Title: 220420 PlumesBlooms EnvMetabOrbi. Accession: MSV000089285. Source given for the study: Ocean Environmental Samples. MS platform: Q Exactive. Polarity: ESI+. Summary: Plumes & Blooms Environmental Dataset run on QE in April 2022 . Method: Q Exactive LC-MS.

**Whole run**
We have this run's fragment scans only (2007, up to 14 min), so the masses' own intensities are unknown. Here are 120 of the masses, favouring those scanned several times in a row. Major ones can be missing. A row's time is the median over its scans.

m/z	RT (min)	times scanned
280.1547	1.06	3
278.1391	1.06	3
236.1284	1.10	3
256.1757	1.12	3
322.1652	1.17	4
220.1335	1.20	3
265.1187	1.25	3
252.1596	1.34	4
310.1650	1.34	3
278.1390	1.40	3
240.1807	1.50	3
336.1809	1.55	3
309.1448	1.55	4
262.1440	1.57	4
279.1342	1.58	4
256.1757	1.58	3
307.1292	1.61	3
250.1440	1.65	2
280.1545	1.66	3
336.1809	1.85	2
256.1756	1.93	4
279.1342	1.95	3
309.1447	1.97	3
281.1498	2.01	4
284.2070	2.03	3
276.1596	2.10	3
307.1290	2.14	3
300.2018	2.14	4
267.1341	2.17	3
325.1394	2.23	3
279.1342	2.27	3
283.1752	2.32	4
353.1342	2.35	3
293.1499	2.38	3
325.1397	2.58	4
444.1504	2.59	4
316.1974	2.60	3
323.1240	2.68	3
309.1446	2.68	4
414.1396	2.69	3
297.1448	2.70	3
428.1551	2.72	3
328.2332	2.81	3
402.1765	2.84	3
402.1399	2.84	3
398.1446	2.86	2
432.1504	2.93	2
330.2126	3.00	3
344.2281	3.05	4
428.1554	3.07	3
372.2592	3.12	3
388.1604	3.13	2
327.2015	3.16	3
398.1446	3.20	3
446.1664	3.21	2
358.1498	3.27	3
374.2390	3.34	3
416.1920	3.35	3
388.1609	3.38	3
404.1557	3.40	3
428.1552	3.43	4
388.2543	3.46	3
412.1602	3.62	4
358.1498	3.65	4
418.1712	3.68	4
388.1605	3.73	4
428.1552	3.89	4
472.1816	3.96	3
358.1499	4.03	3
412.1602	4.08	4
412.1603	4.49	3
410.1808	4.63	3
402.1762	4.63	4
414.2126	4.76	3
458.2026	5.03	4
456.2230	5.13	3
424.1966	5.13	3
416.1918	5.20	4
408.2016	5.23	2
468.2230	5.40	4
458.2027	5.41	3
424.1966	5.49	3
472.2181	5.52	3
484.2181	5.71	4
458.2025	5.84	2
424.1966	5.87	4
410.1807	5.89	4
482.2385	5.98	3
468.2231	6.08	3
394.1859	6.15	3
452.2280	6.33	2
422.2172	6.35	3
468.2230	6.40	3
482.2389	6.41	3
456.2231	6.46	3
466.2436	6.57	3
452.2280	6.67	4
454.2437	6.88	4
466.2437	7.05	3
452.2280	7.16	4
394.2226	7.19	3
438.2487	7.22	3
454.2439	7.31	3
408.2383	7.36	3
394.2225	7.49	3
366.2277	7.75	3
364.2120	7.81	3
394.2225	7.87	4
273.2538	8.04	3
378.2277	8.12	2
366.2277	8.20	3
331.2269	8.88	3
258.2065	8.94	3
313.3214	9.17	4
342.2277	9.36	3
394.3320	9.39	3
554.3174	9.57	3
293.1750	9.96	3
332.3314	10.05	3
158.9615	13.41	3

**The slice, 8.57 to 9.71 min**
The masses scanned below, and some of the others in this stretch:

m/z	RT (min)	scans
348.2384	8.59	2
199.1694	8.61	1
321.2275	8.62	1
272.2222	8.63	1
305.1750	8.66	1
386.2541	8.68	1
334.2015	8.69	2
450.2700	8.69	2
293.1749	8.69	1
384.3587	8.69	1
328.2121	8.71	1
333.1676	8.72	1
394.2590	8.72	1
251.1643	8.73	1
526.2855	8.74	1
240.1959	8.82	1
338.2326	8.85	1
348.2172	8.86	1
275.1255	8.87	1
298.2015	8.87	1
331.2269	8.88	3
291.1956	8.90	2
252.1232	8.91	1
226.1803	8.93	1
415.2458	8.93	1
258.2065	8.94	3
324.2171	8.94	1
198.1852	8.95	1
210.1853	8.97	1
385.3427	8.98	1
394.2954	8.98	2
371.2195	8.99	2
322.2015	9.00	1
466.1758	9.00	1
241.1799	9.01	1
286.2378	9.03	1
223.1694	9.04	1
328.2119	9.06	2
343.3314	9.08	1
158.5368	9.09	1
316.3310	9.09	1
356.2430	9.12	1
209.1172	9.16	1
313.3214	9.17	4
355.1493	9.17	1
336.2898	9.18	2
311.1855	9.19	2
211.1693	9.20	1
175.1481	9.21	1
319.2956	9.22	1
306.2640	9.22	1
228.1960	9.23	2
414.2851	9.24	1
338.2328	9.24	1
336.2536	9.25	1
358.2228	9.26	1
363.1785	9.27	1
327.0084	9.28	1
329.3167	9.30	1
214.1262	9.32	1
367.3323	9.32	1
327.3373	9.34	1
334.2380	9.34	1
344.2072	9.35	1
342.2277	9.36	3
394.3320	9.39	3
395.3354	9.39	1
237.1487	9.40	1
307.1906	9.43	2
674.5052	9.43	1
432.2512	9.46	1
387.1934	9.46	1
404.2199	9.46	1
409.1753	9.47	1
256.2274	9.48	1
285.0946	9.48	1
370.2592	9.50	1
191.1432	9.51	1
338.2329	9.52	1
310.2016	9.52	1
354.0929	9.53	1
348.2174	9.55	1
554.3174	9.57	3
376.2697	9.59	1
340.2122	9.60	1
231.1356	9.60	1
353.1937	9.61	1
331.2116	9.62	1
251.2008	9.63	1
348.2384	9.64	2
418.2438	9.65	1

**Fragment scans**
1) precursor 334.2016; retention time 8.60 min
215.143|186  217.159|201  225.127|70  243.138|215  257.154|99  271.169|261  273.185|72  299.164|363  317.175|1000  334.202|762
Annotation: Ion formula C19H28NO4+; adduct and structure open. (p = 1.00).
Assigned peaks: m/z 215.143 C15H19O+ | m/z 217.159 C15H21O+ | m/z 225.127 C16H17O+ | m/z 243.138 C16H19O2+ | m/z 257.154 C17H21O2+ | m/z 271.169 C18H23O2+ | m/z 273.185 C18H25O2+ | m/z 299.164 C19H23O3+ | m/z 317.175 C19H25O4+ | m/z 334.202 C19H28NO4+ (precursor)

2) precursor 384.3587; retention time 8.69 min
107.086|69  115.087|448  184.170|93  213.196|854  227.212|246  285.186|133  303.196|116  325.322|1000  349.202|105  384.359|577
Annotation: Ion C22H46N3O2+, likely [M+H]+ of C22H45N3O2; structure open. (p = 0.96).
Assigned peaks: m/z 107.086 C8H11+ | m/z 115.087 C5H11N2O+ | m/z 184.170 C11H22NO+ | m/z 213.196 C12H25N2O+ | m/z 227.212 C13H27N2O+ | m/z 325.322 C20H41N2O+ | m/z 384.359 C22H46N3O2+ (precursor)

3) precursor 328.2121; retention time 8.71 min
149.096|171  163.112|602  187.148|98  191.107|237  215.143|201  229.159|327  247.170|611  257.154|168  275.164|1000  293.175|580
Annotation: Ion C17H30NO5+, likely [M+NH4]+ of C17H26O5; structure open. (p = 0.94).
Assigned peaks: m/z 149.096 C10H13O+ | m/z 163.112 C11H15O+ | m/z 187.148 C14H19+ | m/z 215.143 C15H19O+ | m/z 229.159 C16H21O+ | m/z 247.170 C16H23O2+ | m/z 257.154 C17H21O2+ | m/z 275.164 C17H23O3+ | m/z 293.175 C17H25O4+

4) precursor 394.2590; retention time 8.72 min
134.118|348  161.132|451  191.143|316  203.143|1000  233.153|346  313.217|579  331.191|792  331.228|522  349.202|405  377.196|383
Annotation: Ion formula C22H36NO5+; adduct and structure open. (p = 0.98).
Assigned peaks: m/z 161.132 C12H17+ | m/z 191.143 C13H19O+ | m/z 203.143 C14H19O+ | m/z 233.153 C15H21O2+ | m/z 313.217 C21H29O2+ | m/z 331.191 C20H27O4+ | m/z 331.228 C21H31O3+ | m/z 349.202 C20H29O5+

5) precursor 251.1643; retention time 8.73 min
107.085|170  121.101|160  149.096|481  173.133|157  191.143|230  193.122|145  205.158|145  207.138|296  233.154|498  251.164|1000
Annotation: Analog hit: Walleminone | C=C1CC(O)C(O)C(C)C(=O)CC2C1CC2(C)C | [M+H-H2O]+ | delta +15.9949 | +O. Ion formula C15H23O3+. Treat the relationship as a lead only.
Assigned peaks: m/z 107.085 C8H11+ | m/z 121.101 C9H13+ | m/z 149.096 C10H13O+ | m/z 173.133 C13H17+ | m/z 191.143 C13H19O+ | m/z 193.122 C12H17O2+ | m/z 205.158 C14H21O+ | m/z 207.138 C13H19O2+ | m/z 233.154 C15H21O2+ | m/z 251.164 C15H23O3+ (precursor)

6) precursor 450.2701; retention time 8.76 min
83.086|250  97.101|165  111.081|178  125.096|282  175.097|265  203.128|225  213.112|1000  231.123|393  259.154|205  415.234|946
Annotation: Ion C21H40NO9+, likely [M+NH4]+ of C21H36O9; structure open. (p = 0.98).
Assigned peaks: m/z 83.086 C6H11+ | m/z 97.101 C7H13+ | m/z 111.081 C7H11O+ | m/z 125.096 C8H13O+ | m/z 175.097 C8H15O4+ | m/z 203.128 C10H19O4+ | m/z 213.112 C11H17O4+ | m/z 231.123 C11H19O5+ | m/z 259.154 C13H23O5+ | m/z 415.234 C21H35O8+

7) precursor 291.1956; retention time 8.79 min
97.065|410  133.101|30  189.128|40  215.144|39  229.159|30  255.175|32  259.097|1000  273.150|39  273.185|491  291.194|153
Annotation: Ion formula C18H27O3+; adduct and structure open. A better scan would help confirm this.

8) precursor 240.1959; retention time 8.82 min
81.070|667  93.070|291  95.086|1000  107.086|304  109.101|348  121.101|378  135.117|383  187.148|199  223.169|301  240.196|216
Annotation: Ion formula C14H26NO2+; adduct and structure open. (p = 0.99).
Assigned peaks: m/z 81.070 C6H9+ | m/z 93.070 C7H9+ | m/z 95.086 C7H11+ | m/z 107.086 C8H11+ | m/z 109.101 C8H13+ | m/z 121.101 C9H13+ | m/z 135.117 C10H15+ | m/z 187.148 C14H19+ | m/z 223.169 C14H23O2+ | m/z 240.196 C14H26NO2+ (precursor)

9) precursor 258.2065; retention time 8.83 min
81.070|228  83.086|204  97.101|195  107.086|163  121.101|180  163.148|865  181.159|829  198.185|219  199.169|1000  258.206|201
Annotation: Ion formula C14H28NO3+; adduct and structure open. (p = 1.00).
Assigned peaks: m/z 81.070 C6H9+ | m/z 83.086 C6H11+ | m/z 97.101 C7H13+ | m/z 107.086 C8H11+ | m/z 121.101 C9H13+ | m/z 163.148 C12H19+ | m/z 181.159 C12H21O+ | m/z 198.185 C12H24NO+ | m/z 199.169 C12H23O2+ | m/z 258.206 C14H28NO3+ (precursor)

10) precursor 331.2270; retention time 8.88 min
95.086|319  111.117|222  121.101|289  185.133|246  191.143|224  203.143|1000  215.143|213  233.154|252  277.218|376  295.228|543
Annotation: Ion formula C21H31O3+; adduct and structure open. (p = 0.99).
Assigned peaks: m/z 95.086 C7H11+ | m/z 111.117 C8H15+ | m/z 121.101 C9H13+ | m/z 185.133 C14H17+ | m/z 191.143 C13H19O+ | m/z 203.143 C14H19O+ | m/z 215.143 C15H19O+ | m/z 233.154 C15H21O2+ | m/z 277.218 C18H29O2+

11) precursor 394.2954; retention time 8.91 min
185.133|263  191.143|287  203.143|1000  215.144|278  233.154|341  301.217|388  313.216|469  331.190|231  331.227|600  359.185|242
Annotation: Ion C23H40NO4+, likely [M+NH4]+ of C23H36O4; structure open. (p = 0.84).
Assigned peaks: m/z 185.133 C14H17+ | m/z 191.143 C13H19O+ | m/z 203.143 C14H19O+ | m/z 215.144 C15H19O+ | m/z 233.154 C15H21O2+ | m/z 301.217 C20H29O2+ | m/z 313.216 C21H29O2+ | m/z 331.227 C21H31O3+

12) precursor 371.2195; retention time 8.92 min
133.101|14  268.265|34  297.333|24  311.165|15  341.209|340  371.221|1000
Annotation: Tentative composition C21H32NaO4+. (p = 0.87).
Assigned peaks: m/z 133.101 C10H13+ | m/z 341.209 C20H30NaO3+ | m/z 371.221 C21H32NaO4+ (precursor)

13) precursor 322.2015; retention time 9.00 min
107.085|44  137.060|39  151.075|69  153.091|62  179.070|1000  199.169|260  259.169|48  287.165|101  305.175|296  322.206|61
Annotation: Ion C18H28NO4+, likely [M+NH4]+ of C18H24O4; structure open. (p = 0.93).
Assigned peaks: m/z 107.085 C8H11+ | m/z 151.075 C9H11O2+ | m/z 153.091 C9H13O2+ | m/z 179.070 C10H11O3+ | m/z 199.169 C12H23O2+ | m/z 259.169 C17H23O2+ | m/z 287.165 C18H23O3+ | m/z 305.175 C18H25O4+

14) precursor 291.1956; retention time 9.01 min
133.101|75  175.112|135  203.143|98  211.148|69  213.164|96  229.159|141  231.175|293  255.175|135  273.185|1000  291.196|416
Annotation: Ion C18H27O3+, likely [M+H]+ of C18H26O3; structure open. (p = 0.97).
Assigned peaks: m/z 133.101 C10H13+ | m/z 175.112 C12H15O+ | m/z 203.143 C14H19O+ | m/z 211.148 C16H19+ | m/z 213.164 C16H21+ | m/z 229.159 C16H21O+ | m/z 231.175 C16H23O+ | m/z 255.175 C18H23O+ | m/z 273.185 C18H25O2+ | m/z 291.196 C18H27O3+ (precursor)

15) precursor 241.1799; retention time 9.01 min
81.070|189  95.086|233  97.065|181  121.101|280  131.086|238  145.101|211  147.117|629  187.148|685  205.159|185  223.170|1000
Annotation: A weak lead: FA 14:2;O, C14H24O3, [M+H]+. (p = 0.51).
Assigned peaks: m/z 81.070 C6H9+ | m/z 95.086 C7H11+ | m/z 97.065 C6H9O+ | m/z 121.101 C9H13+ | m/z 131.086 C10H11+ | m/z 145.101 C11H13+ | m/z 147.117 C11H15+ | m/z 187.148 C14H19+ | m/z 205.159 C14H21O+ | m/z 223.170 C14H23O2+

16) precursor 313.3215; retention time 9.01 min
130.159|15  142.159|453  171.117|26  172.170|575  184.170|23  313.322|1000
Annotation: Ion C19H41N2O+, likely [M+H]+ of C19H40N2O; structure open. (p = 1.00).
Assigned peaks: m/z 142.159 C9H20N+ | m/z 172.170 C10H22NO+ | m/z 313.322 C19H41N2O+ (precursor)
Structure candidates for C19H40N2O [M+H]+, most likely first: CCCCCCCCNCCC(=O)NCCCCCCCC (in silico) 0.10 | something else 0.90

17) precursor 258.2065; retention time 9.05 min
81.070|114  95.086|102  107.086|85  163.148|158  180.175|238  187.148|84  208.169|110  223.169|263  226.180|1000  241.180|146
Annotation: Elutes with scan 15, and together they fit one molecule, C14H24O3, as [M+H]+ there and [M+NH4]+ here. So this ion is probably C14H28NO3+.
Assigned peaks: m/z 81.070 C6H9+ | m/z 95.086 C7H11+ | m/z 107.086 C8H11+ | m/z 163.148 C12H19+ | m/z 180.175 C12H22N+ | m/z 187.148 C14H19+ | m/z 208.169 C13H22NO+ | m/z 223.169 C14H23O2+ | m/z 226.180 C13H24NO2+ | m/z 241.180 C14H25O3+

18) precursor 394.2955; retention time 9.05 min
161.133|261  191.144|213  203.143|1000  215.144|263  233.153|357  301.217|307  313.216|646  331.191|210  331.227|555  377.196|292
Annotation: Ion C23H40NO4+, likely [M+NH4]+ of C23H36O4; structure open. (p = 0.84).
Assigned peaks: m/z 161.133 C12H17+ | m/z 191.144 C13H19O+ | m/z 203.143 C14H19O+ | m/z 215.144 C15H19O+ | m/z 233.153 C15H21O2+ | m/z 301.217 C20H29O2+ | m/z 313.216 C21H29O2+ | m/z 331.227 C21H31O3+

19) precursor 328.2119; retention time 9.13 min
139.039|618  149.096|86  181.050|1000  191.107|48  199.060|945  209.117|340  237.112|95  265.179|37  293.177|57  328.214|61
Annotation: Ion C17H30NO5+, likely [M+NH4]+ of C17H26O5; structure open. (p = 0.87).
Assigned peaks: m/z 139.039 C7H7O3+ | m/z 149.096 C10H13O+ | m/z 199.060 C9H11O5+ | m/z 209.117 C12H17O3+ | m/z 328.214 C17H30NO5+ (precursor)

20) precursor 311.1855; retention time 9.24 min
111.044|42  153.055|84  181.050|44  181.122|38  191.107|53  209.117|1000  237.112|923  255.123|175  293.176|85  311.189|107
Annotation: Ion C17H27O5+, likely [M+H]+ of C17H26O5; structure open. (p = 0.82).
Assigned peaks: m/z 111.044 C6H7O2+ | m/z 153.055 C8H9O3+ | m/z 181.050 C9H9O4+ | m/z 191.107 C12H15O2+ | m/z 209.117 C12H17O3+ | m/z 237.112 C13H17O4+ | m/z 255.123 C13H19O5+ | m/z 311.189 C17H27O5+ (precursor)

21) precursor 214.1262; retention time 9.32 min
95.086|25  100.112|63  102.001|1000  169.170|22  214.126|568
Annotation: C11H19NOS, seen as [M+H]+; assigned to Octhilinone, CCCCCCCCn1sccc1=O. (p = 0.94).
Assigned peaks: m/z 100.112 C6H14N+ | m/z 102.001 C3H4NOS+ | m/z 214.126 C11H20NOS+ (precursor)
Structure candidates for C11H19NOS [M+H]+, most likely first: Octhilinone, CCCCCCCCn1sccc1=O 0.94 | something else 0.06

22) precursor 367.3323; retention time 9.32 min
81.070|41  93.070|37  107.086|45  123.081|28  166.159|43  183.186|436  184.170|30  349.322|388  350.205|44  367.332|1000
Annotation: Ion formula C22H43N2O2+; adduct and structure open. (p = 0.98).
Assigned peaks: m/z 81.070 C6H9+ | m/z 93.070 C7H9+ | m/z 107.086 C8H11+ | m/z 123.081 C8H11O+ | m/z 166.159 C11H20N+ | m/z 183.186 C11H23N2+ | m/z 184.170 C11H22NO+ | m/z 349.322 C22H41N2O+ | m/z 367.332 C22H43N2O2+ (precursor)

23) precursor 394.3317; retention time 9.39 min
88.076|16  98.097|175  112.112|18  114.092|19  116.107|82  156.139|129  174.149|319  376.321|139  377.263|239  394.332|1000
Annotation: Tentative composition C24H44NO3+. (p = 0.88).
Assigned peaks: m/z 88.076 C4H10NO+ | m/z 98.097 C6H12N+ | m/z 112.112 C7H14N+ | m/z 114.092 C6H12NO+ | m/z 116.107 C6H14NO+ | m/z 156.139 C9H18NO+ | m/z 174.149 C9H20NO2+ | m/z 376.321 C24H42NO2+ | m/z 394.332 C24H44NO3+ (precursor)

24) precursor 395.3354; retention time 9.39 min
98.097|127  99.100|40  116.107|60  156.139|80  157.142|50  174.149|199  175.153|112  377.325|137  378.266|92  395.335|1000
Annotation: Tentative composition C24H44NO3+. The selected precursor is its M+1 isotope peak. (p = 0.78)

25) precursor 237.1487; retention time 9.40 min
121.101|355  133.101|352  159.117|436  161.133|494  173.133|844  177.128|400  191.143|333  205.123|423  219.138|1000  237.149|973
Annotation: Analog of Damsin (C=C1C(=O)OC2C1CCC(C)C1CCC(=O)C12C); mass difference -12.0000, -C. Likely C14H20O3, observed as [M+H]+. The scaffold is a hypothesis.
Assigned peaks: m/z 121.101 C9H13+ | m/z 133.101 C10H13+ | m/z 159.117 C12H15+ | m/z 161.133 C12H17+ | m/z 173.133 C13H17+ | m/z 177.128 C12H17O+ | m/z 191.143 C13H19O+ | m/z 219.138 C14H19O2+ | m/z 237.149 C14H21O3+ (precursor)

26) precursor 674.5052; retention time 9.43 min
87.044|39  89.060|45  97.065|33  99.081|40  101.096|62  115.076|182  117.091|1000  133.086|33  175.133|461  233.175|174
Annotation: [M+NH4]+ of C33H68O12, probably PPG (11), CC(O)COC(C)COC(C)COC(C)COC(C)COC(C)COC(C)COC(C)COC(C)COC(C)COC(C)CO. (p = 0.71). Class: Organooxygen compounds.
Assigned peaks: m/z 89.060 C4H9O2+ (piece *COC(C)CO) | m/z 101.096 C6H13O+ | m/z 115.076 C6H11O2+ | m/z 117.091 C6H13O2+ | m/z 175.133 C9H19O3+ | m/z 233.175 C12H25O4+
Structure candidates for C33H68O12 [M+NH4]+, most likely first: PPG (11), CC(O)COC(C)COC(C)COC(C)COC(C)COC(C)COC(C)COC(C)COC(C)COC(C)COC(C)CO 0.71 | something else 0.29

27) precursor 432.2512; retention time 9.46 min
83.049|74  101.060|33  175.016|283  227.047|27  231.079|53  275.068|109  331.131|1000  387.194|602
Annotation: Ranked ion formulas (unconfirmed): C21H39NO6P+ 0.57. If C21H39NO6P+: assigned product ions: 387.194 C19H32O6P+, 331.131 C15H24O6P+, 275.068 C11H16O6P+, 231.079 C10H16O4P+, 175.016 C6H8O4P+, 83.049 C5H7O+. Precursor loses C2H7N to 387.194.

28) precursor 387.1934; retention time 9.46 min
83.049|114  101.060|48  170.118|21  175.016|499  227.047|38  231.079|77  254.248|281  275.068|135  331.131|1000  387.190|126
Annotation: Ion C21H27N2O5+, likely [M+H]+ of C21H26N2O5; structure open.

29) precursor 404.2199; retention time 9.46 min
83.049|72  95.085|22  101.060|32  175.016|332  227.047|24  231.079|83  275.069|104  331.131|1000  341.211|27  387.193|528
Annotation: Appears at about the same time as scan 28, and the two masses fit one molecule, C21H26N2O5, as [M+H]+ there and [M+NH4]+ here. Going by this scan only: Likely metal adduct ion. (p = 0.57)

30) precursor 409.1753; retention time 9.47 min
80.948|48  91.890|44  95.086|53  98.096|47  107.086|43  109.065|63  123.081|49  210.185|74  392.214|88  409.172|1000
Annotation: Appears at about the same time as scan 28, and together they fit one molecule, C21H26N2O5, as [M+H]+ there and [M+Na]+ here. That would make the ion C21H26N2NaO5+.
Assigned peaks: m/z 95.086 C7H11+ | m/z 98.096 C6H12N+ | m/z 107.086 C8H11+ | m/z 109.065 C7H9O+ | m/z 123.081 C8H11O+ | m/z 409.172 C21H26N2NaO5+ (precursor)

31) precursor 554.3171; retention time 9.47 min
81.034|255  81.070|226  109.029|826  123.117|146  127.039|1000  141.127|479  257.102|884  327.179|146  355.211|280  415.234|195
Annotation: Ion C25H48NO12+, likely [M+NH4]+ of C25H44O12; structure open. A better scan would help confirm this. (p = 0.92).
Assigned peaks: m/z 81.034 C5H5O+ | m/z 81.070 C6H9+ | m/z 109.029 C6H5O2+ | m/z 123.117 C9H15+ | m/z 127.039 C6H7O3+ | m/z 141.127 C9H17O+ | m/z 257.102 C12H17O6+

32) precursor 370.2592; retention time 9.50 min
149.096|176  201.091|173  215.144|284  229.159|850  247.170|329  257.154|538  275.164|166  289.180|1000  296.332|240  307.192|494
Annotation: Tentative composition C20H36NO5+. (p = 0.81).
Assigned peaks: m/z 149.096 C10H13O+ | m/z 201.091 C13H13O2+ | m/z 257.154 C17H21O2+ | m/z 275.164 C17H23O3+ | m/z 289.180 C18H25O3+ | m/z 307.192 C18H27O4+

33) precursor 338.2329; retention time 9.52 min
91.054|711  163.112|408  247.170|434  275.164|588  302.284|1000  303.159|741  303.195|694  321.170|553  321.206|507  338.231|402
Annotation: Ion formula C19H32NO4+; adduct and structure open. (p = 0.98).
Assigned peaks: m/z 91.054 C7H7+ | m/z 163.112 C11H15O+ | m/z 247.170 C16H23O2+ | m/z 275.164 C17H23O3+ | m/z 303.195 C19H27O3+ | m/z 321.206 C19H29O4+ | m/z 338.231 C19H32NO4+ (precursor)

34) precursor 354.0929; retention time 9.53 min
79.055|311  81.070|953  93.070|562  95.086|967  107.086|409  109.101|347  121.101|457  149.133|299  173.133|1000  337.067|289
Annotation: Ranked ion formulas (unconfirmed): C17H21ClNO3S+ 0.39. Precursor loses NH3 to 337.067. By mass alone: 149.133 C11H17+, 121.101 C9H13+, 109.101 C8H13+, 107.086 C8H11+, 95.086 C7H11+, 93.070 C7H9+, 81.070 C6H9+, 79.055 C6H7+.

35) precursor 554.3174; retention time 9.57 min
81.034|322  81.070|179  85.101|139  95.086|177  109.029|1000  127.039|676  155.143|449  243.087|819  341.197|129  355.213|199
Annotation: Ion C25H48NO12+, likely [M+NH4]+ of C25H44O12; structure open. (p = 0.99).
Assigned peaks: m/z 81.034 C5H5O+ | m/z 81.070 C6H9+ | m/z 85.101 C6H13+ | m/z 95.086 C7H11+ | m/z 109.029 C6H5O2+ | m/z 127.039 C6H7O3+ | m/z 155.143 C10H19O+ | m/z 243.087 C11H15O6+

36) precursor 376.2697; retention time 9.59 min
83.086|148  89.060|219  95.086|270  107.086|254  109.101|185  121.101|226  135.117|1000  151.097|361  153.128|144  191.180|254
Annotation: Ion C19H38NO6+, likely [M+NH4]+ of C19H34O6; structure open. (p = 0.72).
Assigned peaks: m/z 83.086 C6H11+ | m/z 89.060 C4H9O2+ | m/z 95.086 C7H11+ | m/z 107.086 C8H11+ | m/z 109.101 C8H13+ | m/z 121.101 C9H13+ | m/z 135.117 C10H15+ | m/z 151.097 C6H15O4+ | m/z 153.128 C10H17O+ | m/z 191.180 C14H23+

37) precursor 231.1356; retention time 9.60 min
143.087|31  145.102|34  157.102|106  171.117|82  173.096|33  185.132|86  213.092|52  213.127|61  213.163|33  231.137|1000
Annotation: Ion C13H20NaO2+, likely [M+Na]+ of C13H20O2; structure open. This ion alone may not settle the call. (p = 0.80).
Assigned peaks: m/z 143.087 C11H11+ | m/z 145.102 C11H13+ | m/z 157.102 C12H13+ | m/z 171.117 C13H15+ | m/z 231.137 C13H20NaO2+ (precursor)

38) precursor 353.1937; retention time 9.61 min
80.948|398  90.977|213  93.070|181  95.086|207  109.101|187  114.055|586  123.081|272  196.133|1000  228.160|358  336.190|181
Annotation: Ion formula C17H30NaO6+; adduct and structure open. This ion alone may not settle the call.

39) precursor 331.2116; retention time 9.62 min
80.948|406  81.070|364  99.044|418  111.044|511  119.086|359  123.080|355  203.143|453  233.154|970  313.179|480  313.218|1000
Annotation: Ion C17H31O6+, likely [M+H]+ of C17H30O6; structure open. (p = 0.93). Class: Fatty Acyls. A better scan would help confirm this.
Assigned peaks: m/z 81.070 C6H9+ | m/z 99.044 C5H7O2+ | m/z 111.044 C6H7O2+ | m/z 119.086 C9H11+ | m/z 123.080 C8H11O+ | m/z 203.143 C14H19O+ | m/z 233.154 C15H21O2+

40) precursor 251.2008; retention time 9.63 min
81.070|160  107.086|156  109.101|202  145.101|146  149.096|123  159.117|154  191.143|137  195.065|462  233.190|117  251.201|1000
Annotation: Ion formula C16H27O2+; adduct and structure open. (p = 0.99).
Assigned peaks: m/z 81.070 C6H9+ | m/z 107.086 C8H11+ | m/z 109.101 C8H13+ | m/z 149.096 C10H13O+ | m/z 191.143 C13H19O+ | m/z 233.190 C16H25O+ | m/z 251.201 C16H27O2+ (precursor)
Structure candidates for C16H26O2 [M+H]+, most likely first: CC1(C=O)CCCC2(C)C1CCC1(C)OCCC12 0.06 | CC1(C)CCCC2(C)C1CC(=O)C1(C)OCCC12 0.05 | Sclareolide, CC1(C)CCCC2(C)C1CCC1(C)OC(=O)CC12 0.04 | something else 0.85

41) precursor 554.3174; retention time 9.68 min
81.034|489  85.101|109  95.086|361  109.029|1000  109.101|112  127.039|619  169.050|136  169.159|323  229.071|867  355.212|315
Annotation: Ion C25H48NO12+, likely [M+NH4]+ of C25H44O12; structure open. A better scan would help confirm this. (p = 0.92).
Assigned peaks: m/z 81.034 C5H5O+ | m/z 85.101 C6H13+ | m/z 95.086 C7H11+ | m/z 109.029 C6H5O2+ | m/z 109.101 C8H13+ | m/z 127.039 C6H7O3+ | m/z 169.050 C8H9O4+ | m/z 169.159 C11H21O+ | m/z 229.071 C10H13O6+

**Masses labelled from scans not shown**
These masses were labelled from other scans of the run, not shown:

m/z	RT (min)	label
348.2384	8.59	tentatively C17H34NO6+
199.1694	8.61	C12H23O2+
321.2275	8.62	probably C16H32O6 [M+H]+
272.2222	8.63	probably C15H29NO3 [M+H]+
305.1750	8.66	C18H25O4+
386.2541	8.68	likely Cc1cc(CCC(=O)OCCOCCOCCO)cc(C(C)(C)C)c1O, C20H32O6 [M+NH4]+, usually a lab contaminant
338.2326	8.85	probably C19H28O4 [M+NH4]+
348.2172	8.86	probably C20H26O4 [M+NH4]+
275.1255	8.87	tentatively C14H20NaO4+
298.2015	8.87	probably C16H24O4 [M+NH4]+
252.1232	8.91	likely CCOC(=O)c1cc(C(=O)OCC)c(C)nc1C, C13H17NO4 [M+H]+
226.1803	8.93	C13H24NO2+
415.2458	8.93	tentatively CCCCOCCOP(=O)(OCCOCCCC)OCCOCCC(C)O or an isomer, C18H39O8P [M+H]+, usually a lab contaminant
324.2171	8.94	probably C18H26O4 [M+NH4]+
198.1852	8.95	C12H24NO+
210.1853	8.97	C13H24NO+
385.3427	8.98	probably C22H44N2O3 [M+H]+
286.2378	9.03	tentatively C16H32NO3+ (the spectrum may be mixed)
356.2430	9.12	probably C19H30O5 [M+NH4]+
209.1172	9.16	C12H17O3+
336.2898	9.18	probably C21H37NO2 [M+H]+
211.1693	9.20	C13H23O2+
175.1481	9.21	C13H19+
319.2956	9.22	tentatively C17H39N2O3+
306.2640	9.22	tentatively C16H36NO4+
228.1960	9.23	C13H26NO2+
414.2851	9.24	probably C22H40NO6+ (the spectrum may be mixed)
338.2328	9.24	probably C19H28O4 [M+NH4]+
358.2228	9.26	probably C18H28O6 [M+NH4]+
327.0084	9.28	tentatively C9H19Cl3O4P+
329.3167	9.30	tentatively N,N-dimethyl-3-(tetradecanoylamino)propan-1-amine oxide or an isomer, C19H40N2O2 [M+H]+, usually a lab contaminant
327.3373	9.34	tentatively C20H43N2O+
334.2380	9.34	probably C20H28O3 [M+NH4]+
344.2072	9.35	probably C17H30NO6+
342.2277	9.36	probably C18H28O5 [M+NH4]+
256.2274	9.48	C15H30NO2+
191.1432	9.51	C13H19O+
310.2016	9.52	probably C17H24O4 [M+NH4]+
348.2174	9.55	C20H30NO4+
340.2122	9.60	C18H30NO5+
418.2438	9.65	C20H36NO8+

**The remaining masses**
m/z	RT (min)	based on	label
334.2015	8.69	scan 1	C19H28NO4+
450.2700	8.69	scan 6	probably C21H36O9 [M+NH4]+
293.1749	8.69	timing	probably [M+H-H2O]+ of the molecule that gives 328.2121 (C17H26O5)
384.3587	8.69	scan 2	probably C22H45N3O2 [M+H]+
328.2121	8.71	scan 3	probably C17H26O5 [M+NH4]+
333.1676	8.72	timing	probably [M+Na]+ of the molecule that gives 328.2121 (C17H26O5)
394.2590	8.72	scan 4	C22H36NO5+
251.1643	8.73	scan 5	C15H23O3+
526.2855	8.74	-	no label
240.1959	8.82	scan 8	C14H26NO2+
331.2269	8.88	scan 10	C21H31O3+
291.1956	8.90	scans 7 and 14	probably C18H26O3 [M+H]+
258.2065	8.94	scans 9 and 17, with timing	probably [M+NH4]+ of the molecule that gives 241.1799 (tentatively FA 14:2;O)
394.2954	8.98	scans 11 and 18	probably C23H36O4 [M+NH4]+
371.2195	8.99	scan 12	tentatively C21H32NaO4+
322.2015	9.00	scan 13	probably C18H24O4 [M+NH4]+
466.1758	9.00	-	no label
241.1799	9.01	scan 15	tentatively FA 14:2;O, C14H24O3 [M+H]+
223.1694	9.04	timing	probably [M+H-H2O]+ of the molecule that gives 241.1799 (tentatively FA 14:2;O)
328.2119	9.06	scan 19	probably C17H26O5 [M+NH4]+
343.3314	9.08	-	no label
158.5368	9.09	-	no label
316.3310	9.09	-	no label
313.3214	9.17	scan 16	probably C19H40N2O [M+H]+
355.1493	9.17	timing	probably [M+2Na-H]+ of the molecule that gives 311.1855 (C17H26O5)
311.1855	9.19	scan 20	probably C17H26O5 [M+H]+
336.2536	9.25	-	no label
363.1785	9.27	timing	probably [M+Na]+ of the molecule that gives 358.2228 (C18H28O6)
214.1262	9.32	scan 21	Octhilinone, C11H19NOS [M+H]+, usually a lab contaminant
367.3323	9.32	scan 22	C22H43N2O2+
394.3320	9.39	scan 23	tentatively C24H44NO3+
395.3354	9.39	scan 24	perhaps an isotope peak of C24H44NO3+
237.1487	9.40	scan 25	probably C14H20O3 [M+H]+
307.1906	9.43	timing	probably [M+H-H2O]+ of the molecule that gives 342.2277 (C18H28O5)
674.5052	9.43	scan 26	likely PPG (11), C33H68O12 [M+NH4]+, usually a lab contaminant
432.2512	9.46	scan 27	no label
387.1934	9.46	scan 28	probably C21H26N2O5 [M+H]+
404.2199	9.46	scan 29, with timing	probably [M+NH4]+ of the molecule that gives 387.1934 (C21H26N2O5)
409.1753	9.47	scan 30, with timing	probably [M+Na]+ of the molecule that gives 387.1934 (C21H26N2O5)
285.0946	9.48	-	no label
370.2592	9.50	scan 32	tentatively C20H36NO5+
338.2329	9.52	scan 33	C19H32NO4+
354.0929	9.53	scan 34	no label
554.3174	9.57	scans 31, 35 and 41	probably C25H44O12 [M+NH4]+
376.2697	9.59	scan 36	probably C19H34O6 [M+NH4]+
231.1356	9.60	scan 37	probably C13H20O2 [M+Na]+
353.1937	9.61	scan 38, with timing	probably [M+Na]+ of the molecule that gives 331.2116 (C17H30O6)
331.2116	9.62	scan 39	probably C17H30O6 [M+H]+
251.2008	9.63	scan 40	C16H27O2+
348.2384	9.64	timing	probably [M+NH4]+ of the molecule that gives 331.2116 (C17H30O6)

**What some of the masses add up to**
- At 8.71 min, 3 masses probably come from one molecule, C17H26O5: 328.2121 [M+NH4]+, 333.1676 [M+Na]+ and 293.1749 [M+H-H2O]+.
- At 9.01 min, 3 masses probably come from one molecule, tentatively FA 14:2;O (C14H24O3): 241.1799 [M+H]+, 258.2065 [M+NH4]+ and 223.1694 [M+H-H2O]+.
- At 9.19 min, 2 masses probably come from one molecule, C17H26O5: 311.1855 [M+H]+ and 355.1493 [M+2Na-H]+.
- At 9.26 min, 2 masses probably come from one molecule, C18H28O6: 358.2228 [M+NH4]+ and 363.1785 [M+Na]+.
- At 9.36 min, 2 masses probably come from one molecule, C18H28O5: 342.2277 [M+NH4]+ and 307.1906 [M+H-H2O]+.
- At 9.46 min, 3 masses probably come from one molecule, C21H26N2O5: 387.1934 [M+H]+, 409.1753 [M+Na]+ and 404.2199 [M+NH4]+.
- At 9.62 min, 3 masses probably come from one molecule, C17H30O6: 331.2116 [M+H]+, 353.1937 [M+Na]+ and 348.2384 [M+NH4]+.